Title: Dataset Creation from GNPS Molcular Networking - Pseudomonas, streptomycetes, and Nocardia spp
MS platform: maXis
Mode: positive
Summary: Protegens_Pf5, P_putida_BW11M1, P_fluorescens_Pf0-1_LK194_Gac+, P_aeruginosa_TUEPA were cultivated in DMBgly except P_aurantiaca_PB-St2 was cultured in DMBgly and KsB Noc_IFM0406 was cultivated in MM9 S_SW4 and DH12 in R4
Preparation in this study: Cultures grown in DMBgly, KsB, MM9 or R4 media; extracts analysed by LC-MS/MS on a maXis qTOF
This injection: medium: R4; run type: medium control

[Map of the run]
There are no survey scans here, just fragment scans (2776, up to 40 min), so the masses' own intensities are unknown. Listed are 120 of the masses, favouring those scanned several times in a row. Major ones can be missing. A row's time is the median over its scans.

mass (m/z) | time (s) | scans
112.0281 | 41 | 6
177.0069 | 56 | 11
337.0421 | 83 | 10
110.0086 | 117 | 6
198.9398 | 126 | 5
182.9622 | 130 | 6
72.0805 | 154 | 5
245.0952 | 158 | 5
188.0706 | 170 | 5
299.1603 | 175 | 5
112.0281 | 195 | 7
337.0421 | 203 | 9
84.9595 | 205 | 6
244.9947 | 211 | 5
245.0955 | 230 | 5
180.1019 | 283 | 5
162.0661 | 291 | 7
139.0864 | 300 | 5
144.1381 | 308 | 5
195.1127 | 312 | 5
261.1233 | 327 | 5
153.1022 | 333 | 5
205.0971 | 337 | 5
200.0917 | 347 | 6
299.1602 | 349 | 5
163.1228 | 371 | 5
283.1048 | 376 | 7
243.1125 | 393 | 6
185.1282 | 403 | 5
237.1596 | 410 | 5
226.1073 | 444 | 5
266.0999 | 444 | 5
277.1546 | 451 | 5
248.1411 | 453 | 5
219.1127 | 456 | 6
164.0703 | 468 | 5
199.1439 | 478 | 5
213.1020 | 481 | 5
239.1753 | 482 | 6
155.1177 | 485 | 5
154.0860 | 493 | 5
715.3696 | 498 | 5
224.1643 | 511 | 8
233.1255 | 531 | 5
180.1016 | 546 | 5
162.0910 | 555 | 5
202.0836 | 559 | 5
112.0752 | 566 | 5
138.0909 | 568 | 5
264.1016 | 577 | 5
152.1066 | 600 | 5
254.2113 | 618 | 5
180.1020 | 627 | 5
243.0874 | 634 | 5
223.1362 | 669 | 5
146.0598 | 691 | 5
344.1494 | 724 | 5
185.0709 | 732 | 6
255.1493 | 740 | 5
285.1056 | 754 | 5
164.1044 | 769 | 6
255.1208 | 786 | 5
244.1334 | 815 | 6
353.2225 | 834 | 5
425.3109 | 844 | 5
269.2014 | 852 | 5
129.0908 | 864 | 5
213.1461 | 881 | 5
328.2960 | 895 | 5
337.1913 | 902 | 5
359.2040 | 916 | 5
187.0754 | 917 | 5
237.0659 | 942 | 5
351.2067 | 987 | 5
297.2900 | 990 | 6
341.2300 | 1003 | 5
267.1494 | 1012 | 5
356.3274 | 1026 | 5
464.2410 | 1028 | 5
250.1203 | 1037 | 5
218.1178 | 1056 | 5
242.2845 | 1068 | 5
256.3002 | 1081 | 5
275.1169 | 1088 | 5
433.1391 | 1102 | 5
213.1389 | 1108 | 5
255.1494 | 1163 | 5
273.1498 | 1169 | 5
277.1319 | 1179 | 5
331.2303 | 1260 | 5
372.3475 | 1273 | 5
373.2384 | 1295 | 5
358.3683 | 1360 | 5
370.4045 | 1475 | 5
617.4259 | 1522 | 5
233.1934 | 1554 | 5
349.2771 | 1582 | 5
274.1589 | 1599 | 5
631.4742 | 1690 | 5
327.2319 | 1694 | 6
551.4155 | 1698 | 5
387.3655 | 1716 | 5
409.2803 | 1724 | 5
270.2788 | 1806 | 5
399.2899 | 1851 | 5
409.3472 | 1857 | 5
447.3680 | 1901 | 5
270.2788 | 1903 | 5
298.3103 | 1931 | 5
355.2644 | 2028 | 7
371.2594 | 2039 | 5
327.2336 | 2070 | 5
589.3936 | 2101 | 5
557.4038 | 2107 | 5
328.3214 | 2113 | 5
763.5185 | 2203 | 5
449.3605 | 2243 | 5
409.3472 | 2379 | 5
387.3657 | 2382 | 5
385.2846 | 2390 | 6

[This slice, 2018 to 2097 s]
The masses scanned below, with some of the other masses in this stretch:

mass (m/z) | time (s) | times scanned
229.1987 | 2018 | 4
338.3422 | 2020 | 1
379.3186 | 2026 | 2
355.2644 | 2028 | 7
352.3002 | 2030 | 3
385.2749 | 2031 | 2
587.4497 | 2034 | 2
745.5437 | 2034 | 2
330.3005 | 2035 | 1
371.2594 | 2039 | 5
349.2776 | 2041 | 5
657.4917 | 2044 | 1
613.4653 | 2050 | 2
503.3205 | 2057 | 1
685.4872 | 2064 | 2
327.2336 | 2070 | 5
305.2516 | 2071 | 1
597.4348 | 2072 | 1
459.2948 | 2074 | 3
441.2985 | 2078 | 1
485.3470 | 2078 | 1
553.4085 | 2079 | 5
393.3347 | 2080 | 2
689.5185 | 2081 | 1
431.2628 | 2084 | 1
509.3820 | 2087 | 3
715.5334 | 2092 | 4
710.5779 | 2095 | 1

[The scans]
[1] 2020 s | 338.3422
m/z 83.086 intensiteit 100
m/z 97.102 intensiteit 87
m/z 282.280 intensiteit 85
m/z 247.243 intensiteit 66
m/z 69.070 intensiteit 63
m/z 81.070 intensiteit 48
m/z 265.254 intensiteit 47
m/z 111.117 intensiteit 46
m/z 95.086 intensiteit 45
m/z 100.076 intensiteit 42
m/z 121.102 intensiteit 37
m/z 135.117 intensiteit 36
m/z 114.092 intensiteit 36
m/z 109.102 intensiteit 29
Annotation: C22H44NO+; most likely C22H43NO as [M+H]+. No structure assigned. (p = 0.90).
Fragment ions:
- 69.070 C5H9+
- 81.070 C6H9+
- 83.086 C6H11+
- 95.086 C7H11+
- 97.102 C7H13+
- 100.076 C5H10NO+
- 109.102 C8H13+
- 111.117 C8H15+
- 114.092 C6H12NO+
- 121.102 C9H13+
- 135.117 C10H15+
- 265.254 C18H33O+ loss of C4H11N
- 282.280 C18H36NO+ loss of C4H8
Ranked candidates for C22H43NO [M+H]+:
- N-tert-butyloctadec-9-enamide, CCCCCCCCC=CCCCCCCCC(=O)NC(C)(C)C, p=0.12
- something else, p=0.88

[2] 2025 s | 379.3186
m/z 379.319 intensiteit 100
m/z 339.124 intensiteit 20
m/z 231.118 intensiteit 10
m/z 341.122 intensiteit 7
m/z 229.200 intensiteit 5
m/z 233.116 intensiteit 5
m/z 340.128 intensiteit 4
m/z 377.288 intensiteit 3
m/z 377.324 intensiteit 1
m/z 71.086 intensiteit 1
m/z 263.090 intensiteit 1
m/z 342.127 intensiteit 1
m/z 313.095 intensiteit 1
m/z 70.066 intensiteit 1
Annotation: Fragments with one fitting formula: 71.086 C5H11+, 70.066 C4H8N+.

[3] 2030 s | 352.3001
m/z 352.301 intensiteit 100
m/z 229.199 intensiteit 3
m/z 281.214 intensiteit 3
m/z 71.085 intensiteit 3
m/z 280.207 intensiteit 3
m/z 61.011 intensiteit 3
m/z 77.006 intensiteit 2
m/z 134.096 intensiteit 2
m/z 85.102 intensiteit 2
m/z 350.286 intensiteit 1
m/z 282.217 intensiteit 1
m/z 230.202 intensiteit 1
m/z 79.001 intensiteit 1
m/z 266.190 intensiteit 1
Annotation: Fragments with one fitting formula: 134.096 C9H12N+, 85.102 C6H13+, 71.085 C5H11+.

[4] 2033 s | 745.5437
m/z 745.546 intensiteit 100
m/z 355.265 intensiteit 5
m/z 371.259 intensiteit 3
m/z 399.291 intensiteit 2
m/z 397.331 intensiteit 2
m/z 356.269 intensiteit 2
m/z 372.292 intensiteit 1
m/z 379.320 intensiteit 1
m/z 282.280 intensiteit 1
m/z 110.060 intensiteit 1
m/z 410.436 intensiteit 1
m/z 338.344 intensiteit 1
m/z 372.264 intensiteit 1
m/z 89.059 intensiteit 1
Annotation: Fragments with one fitting formula: 89.059 C4H9O2+.

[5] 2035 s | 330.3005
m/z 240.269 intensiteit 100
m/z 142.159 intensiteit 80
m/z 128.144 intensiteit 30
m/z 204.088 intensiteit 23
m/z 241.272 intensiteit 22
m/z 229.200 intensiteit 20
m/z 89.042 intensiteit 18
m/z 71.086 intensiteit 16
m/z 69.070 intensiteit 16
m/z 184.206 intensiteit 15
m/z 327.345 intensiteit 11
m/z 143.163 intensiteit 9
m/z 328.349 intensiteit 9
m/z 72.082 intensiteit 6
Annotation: C19H40NO3+; most likely C19H39NO3 as [M+H]+. No structure assigned. (p = 0.81).
Fragment ions:
- 69.070 C5H9+
- 71.086 C5H11+
- 72.082 C4H10N+
- 128.144 C8H18N+
- 142.159 C9H20N+ loss of C10H20O3
- 184.206 C12H26N+ loss of C7H14O3
- 240.269 C16H34N+ loss of C3H6O3

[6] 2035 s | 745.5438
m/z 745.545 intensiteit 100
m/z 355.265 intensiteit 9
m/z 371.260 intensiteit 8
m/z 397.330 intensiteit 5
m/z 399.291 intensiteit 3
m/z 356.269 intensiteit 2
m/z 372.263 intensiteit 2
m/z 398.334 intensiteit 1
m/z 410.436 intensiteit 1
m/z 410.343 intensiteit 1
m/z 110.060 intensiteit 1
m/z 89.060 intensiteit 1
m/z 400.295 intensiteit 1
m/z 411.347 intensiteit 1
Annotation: Fragments with one fitting formula: 89.060 C4H9O2+.

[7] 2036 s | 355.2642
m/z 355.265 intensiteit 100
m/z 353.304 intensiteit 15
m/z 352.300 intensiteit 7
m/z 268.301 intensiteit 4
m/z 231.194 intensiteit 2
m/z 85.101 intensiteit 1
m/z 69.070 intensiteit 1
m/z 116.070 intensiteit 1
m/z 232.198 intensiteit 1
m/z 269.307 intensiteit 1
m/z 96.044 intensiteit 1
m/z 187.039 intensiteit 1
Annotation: Fragments with one fitting formula: 85.101 C6H13+, 69.070 C5H9+.

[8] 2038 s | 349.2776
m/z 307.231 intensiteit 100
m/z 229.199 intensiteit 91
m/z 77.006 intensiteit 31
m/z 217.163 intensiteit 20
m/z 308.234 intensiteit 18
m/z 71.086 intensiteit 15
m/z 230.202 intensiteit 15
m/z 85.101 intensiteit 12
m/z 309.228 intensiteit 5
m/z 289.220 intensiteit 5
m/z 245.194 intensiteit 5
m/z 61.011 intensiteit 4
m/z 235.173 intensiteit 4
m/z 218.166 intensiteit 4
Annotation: Neutral losses: C3H6 to 307.231. Fragments with one fitting formula: 85.101 C6H13+, 71.086 C5H11+.

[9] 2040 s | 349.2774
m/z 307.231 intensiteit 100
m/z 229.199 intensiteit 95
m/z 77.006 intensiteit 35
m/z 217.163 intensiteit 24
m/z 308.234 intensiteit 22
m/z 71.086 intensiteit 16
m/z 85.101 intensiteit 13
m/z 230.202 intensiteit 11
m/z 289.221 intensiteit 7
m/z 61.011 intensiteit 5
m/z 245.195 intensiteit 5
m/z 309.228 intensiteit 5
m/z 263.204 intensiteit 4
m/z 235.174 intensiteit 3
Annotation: Ranked ion formulas (unconfirmed): C19H41O3S+, score 0.13. Neutral losses: C3H6 to 307.231. Fragments with one fitting formula: 85.101 C6H13+, 71.086 C5H11+.

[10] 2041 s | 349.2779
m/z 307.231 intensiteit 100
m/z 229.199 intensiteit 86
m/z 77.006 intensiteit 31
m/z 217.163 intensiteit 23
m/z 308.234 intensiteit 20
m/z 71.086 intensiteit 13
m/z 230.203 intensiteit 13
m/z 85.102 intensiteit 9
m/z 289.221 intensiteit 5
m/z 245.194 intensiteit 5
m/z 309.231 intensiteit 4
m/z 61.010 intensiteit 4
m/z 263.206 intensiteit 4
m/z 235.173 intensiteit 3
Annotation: Neutral losses: C3H6 to 307.231. Fragments with one fitting formula: 85.102 C6H13+, 71.086 C5H11+.

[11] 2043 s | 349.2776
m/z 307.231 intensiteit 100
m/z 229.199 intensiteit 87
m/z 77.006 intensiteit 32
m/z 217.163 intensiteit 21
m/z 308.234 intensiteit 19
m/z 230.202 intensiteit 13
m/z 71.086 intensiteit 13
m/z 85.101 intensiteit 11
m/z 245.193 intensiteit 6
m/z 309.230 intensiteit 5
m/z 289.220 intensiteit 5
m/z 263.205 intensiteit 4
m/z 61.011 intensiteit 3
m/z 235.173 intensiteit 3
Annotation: Ranked ion formulas (unconfirmed): C19H41O3S+, score 0.10. Neutral losses: C3H6 to 307.231. Fragments with one fitting formula: 85.101 C6H13+, 71.086 C5H11+.

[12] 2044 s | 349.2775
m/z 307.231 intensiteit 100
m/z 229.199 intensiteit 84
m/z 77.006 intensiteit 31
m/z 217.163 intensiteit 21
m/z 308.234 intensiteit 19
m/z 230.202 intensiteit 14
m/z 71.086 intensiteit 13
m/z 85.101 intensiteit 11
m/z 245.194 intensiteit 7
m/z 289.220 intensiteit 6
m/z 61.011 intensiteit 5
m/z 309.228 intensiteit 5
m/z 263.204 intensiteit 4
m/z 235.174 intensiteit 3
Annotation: Neutral losses: C3H6 to 307.231. Fragments with one fitting formula: 85.101 C6H13+, 71.086 C5H11+.

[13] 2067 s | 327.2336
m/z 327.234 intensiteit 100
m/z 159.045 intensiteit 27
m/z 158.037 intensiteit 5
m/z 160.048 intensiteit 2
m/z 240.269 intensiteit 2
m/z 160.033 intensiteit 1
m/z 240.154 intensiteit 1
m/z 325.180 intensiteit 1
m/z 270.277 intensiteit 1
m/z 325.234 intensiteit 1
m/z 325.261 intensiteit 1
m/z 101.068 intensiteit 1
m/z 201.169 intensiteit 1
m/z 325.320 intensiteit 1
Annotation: Ion formula probably C17H36NaO2S+. This ion alone may not settle the call. (p = 0.56)

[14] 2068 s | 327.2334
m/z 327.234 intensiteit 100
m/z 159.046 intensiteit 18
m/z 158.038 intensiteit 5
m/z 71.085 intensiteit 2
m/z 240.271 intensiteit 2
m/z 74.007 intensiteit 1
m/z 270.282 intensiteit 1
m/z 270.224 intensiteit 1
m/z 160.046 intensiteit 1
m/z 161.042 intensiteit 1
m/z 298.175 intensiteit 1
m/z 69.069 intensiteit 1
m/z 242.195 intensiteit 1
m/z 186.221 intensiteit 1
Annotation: Ion formula probably C17H36NaO2S+. This ion alone may not settle the call. (p = 0.68).
Fragment ions:
- 69.069 C5H9+
- 71.085 C5H11+
- 159.046 C5H12NaO2S+ loss of C12H24
- 327.234 precursor

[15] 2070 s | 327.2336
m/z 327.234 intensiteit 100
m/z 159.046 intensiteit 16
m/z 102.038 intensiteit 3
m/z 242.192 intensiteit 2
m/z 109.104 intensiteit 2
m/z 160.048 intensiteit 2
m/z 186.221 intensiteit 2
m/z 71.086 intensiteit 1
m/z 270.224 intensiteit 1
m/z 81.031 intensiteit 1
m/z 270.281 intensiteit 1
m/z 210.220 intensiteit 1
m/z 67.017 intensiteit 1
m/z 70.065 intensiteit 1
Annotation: Ion formula probably C17H36NaO2S+. This ion alone may not settle the call. (p = 0.67).
Fragment ions:
- 71.086 C5H11+
- 81.031 C3H6NaO+
- 159.046 C5H12NaO2S+ loss of C12H24
- 327.234 precursor

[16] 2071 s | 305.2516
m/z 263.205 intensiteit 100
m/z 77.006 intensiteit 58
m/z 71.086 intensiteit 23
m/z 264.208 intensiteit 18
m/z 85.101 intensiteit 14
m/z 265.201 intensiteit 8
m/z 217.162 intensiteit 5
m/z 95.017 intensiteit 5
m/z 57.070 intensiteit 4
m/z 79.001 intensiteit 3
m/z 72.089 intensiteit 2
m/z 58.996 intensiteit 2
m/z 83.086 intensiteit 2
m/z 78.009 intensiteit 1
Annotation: Ion formula probably C17H37O2S+. A better scan would help confirm this. (p = 0.70).
Fragment ions:
- 71.086 C5H11+
- 77.006 C2H5OS+
- 85.101 C6H13+
- 95.017 C2H7O2S+
- 217.162 C12H25OS+ loss of C5H12O
- 263.205 C14H31O2S+ loss of C3H6
Ranked candidates for C17H36O2S [M+H]+:
- CCCCCCCCCCCCS(=O)CCOC(C)C (in silico), p=0.10
- something else, p=0.90

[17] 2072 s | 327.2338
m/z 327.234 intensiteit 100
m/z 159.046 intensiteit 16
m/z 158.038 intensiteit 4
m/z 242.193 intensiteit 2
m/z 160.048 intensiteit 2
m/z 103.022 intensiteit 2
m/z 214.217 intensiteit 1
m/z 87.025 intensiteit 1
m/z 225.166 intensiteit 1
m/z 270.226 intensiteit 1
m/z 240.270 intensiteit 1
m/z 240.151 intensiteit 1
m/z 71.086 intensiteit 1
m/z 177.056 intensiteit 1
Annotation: Ion formula probably C17H36NaO2S+. This ion alone may not settle the call. (p = 0.60).
Fragment ions:
- 71.086 C5H11+
- 103.022 C4H7OS+
- 159.046 C5H12NaO2S+ loss of C12H24
- 225.166 C12H26NaS+ loss of C5H10O2
- 327.234 precursor

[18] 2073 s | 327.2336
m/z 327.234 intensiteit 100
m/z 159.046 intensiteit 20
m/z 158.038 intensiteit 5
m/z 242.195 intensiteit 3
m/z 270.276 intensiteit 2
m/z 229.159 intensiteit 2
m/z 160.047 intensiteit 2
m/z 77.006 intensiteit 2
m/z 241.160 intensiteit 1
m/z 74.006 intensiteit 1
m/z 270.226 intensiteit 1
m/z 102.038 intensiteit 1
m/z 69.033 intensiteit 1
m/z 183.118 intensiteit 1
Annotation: Ion formula probably C17H36NaO2S+. This ion alone may not settle the call. (p = 0.64).
Fragment ions:
- 69.033 C4H5O+
- 77.006 C2H5OS+
- 159.046 C5H12NaO2S+ loss of C12H24
- 183.118 C9H20NaS+ loss of C8H16O2
- 241.160 C12H26NaOS+ loss of C5H10O
- 327.234 precursor

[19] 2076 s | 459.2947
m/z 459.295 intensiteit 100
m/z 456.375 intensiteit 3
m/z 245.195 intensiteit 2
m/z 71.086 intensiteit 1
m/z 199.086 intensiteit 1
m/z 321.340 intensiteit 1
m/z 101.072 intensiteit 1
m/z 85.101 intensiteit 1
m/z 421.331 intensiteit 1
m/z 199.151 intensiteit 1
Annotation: Fragments with one fitting formula: 85.101 C6H13+, 71.086 C5H11+.

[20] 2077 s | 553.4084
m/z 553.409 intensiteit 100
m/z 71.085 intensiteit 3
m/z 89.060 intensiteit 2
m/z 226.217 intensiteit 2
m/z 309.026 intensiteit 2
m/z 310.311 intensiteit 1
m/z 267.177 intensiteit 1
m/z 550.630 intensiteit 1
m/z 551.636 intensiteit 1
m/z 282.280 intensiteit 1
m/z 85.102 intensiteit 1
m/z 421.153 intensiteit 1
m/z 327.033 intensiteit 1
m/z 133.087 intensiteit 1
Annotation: Fragments with one fitting formula: 133.087 C6H13O3+, 89.060 C4H9O2+, 85.102 C6H13+, 71.085 C5H11+.

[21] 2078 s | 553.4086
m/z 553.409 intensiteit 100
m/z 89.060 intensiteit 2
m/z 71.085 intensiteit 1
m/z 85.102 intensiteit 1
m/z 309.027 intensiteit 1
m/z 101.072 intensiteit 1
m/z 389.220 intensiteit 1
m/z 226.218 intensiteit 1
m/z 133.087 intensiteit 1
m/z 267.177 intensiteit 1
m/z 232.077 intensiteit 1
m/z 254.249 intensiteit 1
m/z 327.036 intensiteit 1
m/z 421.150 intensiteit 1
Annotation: Fragments with one fitting formula: 133.087 C6H13O3+, 101.072 C4H9N2O+, 89.060 C4H9O2+, 85.102 C6H13+, 71.085 C5H11+.

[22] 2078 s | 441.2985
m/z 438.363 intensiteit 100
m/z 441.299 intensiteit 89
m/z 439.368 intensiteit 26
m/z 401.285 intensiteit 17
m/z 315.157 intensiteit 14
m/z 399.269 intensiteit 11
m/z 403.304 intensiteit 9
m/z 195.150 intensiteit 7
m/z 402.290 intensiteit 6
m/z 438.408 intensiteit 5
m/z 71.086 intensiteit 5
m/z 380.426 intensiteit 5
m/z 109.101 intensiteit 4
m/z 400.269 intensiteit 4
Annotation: Composition C26H42NaO4+; not identified further. Some main peaks are unassigned, so the spectrum may be mixed.

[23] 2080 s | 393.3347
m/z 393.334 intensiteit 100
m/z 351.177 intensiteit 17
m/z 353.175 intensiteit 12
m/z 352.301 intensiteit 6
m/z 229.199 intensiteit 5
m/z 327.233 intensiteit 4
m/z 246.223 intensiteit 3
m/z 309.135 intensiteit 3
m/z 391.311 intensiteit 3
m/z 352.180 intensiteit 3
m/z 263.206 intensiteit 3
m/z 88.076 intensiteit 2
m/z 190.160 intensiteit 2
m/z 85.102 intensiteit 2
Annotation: Fragments with one fitting formula: 88.076 C4H10NO+, 85.102 C6H13+.

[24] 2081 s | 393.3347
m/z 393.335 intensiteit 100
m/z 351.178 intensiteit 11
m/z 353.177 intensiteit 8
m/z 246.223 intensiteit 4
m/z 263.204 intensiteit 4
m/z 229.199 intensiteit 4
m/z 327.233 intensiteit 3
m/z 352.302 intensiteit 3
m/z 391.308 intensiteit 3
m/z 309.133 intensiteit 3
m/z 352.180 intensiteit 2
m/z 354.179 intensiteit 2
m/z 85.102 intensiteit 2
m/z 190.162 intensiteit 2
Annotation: Fragments with one fitting formula: 85.102 C6H13+.

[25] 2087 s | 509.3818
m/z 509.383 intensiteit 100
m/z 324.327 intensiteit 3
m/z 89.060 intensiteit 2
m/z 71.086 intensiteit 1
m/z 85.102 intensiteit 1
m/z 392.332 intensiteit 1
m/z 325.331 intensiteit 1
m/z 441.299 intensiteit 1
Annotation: Fragments with one fitting formula: 89.060 C4H9O2+, 85.102 C6H13+, 71.086 C5H11+.

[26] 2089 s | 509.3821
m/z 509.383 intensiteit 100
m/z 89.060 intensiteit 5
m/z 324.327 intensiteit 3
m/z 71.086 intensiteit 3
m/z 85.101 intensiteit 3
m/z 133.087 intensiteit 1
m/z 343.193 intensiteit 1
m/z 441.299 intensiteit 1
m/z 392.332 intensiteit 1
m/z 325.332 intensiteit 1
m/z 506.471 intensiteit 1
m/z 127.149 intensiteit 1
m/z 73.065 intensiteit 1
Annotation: Fragments with one fitting formula: 133.087 C6H13O3+, 127.149 C9H19+, 89.060 C4H9O2+, 85.101 C6H13+, 71.086 C5H11+.

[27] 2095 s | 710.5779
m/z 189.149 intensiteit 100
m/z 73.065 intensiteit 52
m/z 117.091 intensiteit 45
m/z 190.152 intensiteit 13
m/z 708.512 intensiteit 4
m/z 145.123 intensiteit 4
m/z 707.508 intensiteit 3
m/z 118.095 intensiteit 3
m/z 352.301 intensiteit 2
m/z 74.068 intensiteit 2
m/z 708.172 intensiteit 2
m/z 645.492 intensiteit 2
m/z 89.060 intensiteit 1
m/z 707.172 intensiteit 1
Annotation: Ion formula probably C38H80NO10+. (p = 0.51).
Fragment ions:
- 73.065 C4H9O+
- 117.091 C6H13O2+
- 189.149 C10H21O3+

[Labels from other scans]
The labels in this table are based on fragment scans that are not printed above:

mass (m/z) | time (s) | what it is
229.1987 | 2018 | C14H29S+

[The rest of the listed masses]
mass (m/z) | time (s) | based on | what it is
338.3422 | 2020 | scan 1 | probably C22H43NO [M+H]+
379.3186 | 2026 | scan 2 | unknown
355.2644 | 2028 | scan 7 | unknown
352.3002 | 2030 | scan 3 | unknown
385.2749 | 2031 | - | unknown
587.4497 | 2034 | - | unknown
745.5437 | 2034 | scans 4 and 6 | unknown
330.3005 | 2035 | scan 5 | probably C19H39NO3 [M+H]+
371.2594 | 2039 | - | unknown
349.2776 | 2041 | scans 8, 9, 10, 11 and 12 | unknown
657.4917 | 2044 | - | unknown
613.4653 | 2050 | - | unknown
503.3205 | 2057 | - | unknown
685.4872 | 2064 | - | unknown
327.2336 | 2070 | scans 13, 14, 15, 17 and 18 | tentatively C17H36NaO2S+
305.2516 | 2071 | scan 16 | tentatively C17H37O2S+
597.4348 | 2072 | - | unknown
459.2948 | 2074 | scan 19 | unknown
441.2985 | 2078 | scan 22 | probably C26H42NaO4+ (the spectrum may be mixed)
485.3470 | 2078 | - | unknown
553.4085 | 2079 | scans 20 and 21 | unknown
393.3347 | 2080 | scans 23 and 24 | unknown
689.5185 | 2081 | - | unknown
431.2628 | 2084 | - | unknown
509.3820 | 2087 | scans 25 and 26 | unknown
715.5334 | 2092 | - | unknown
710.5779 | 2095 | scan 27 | tentatively C38H80NO10+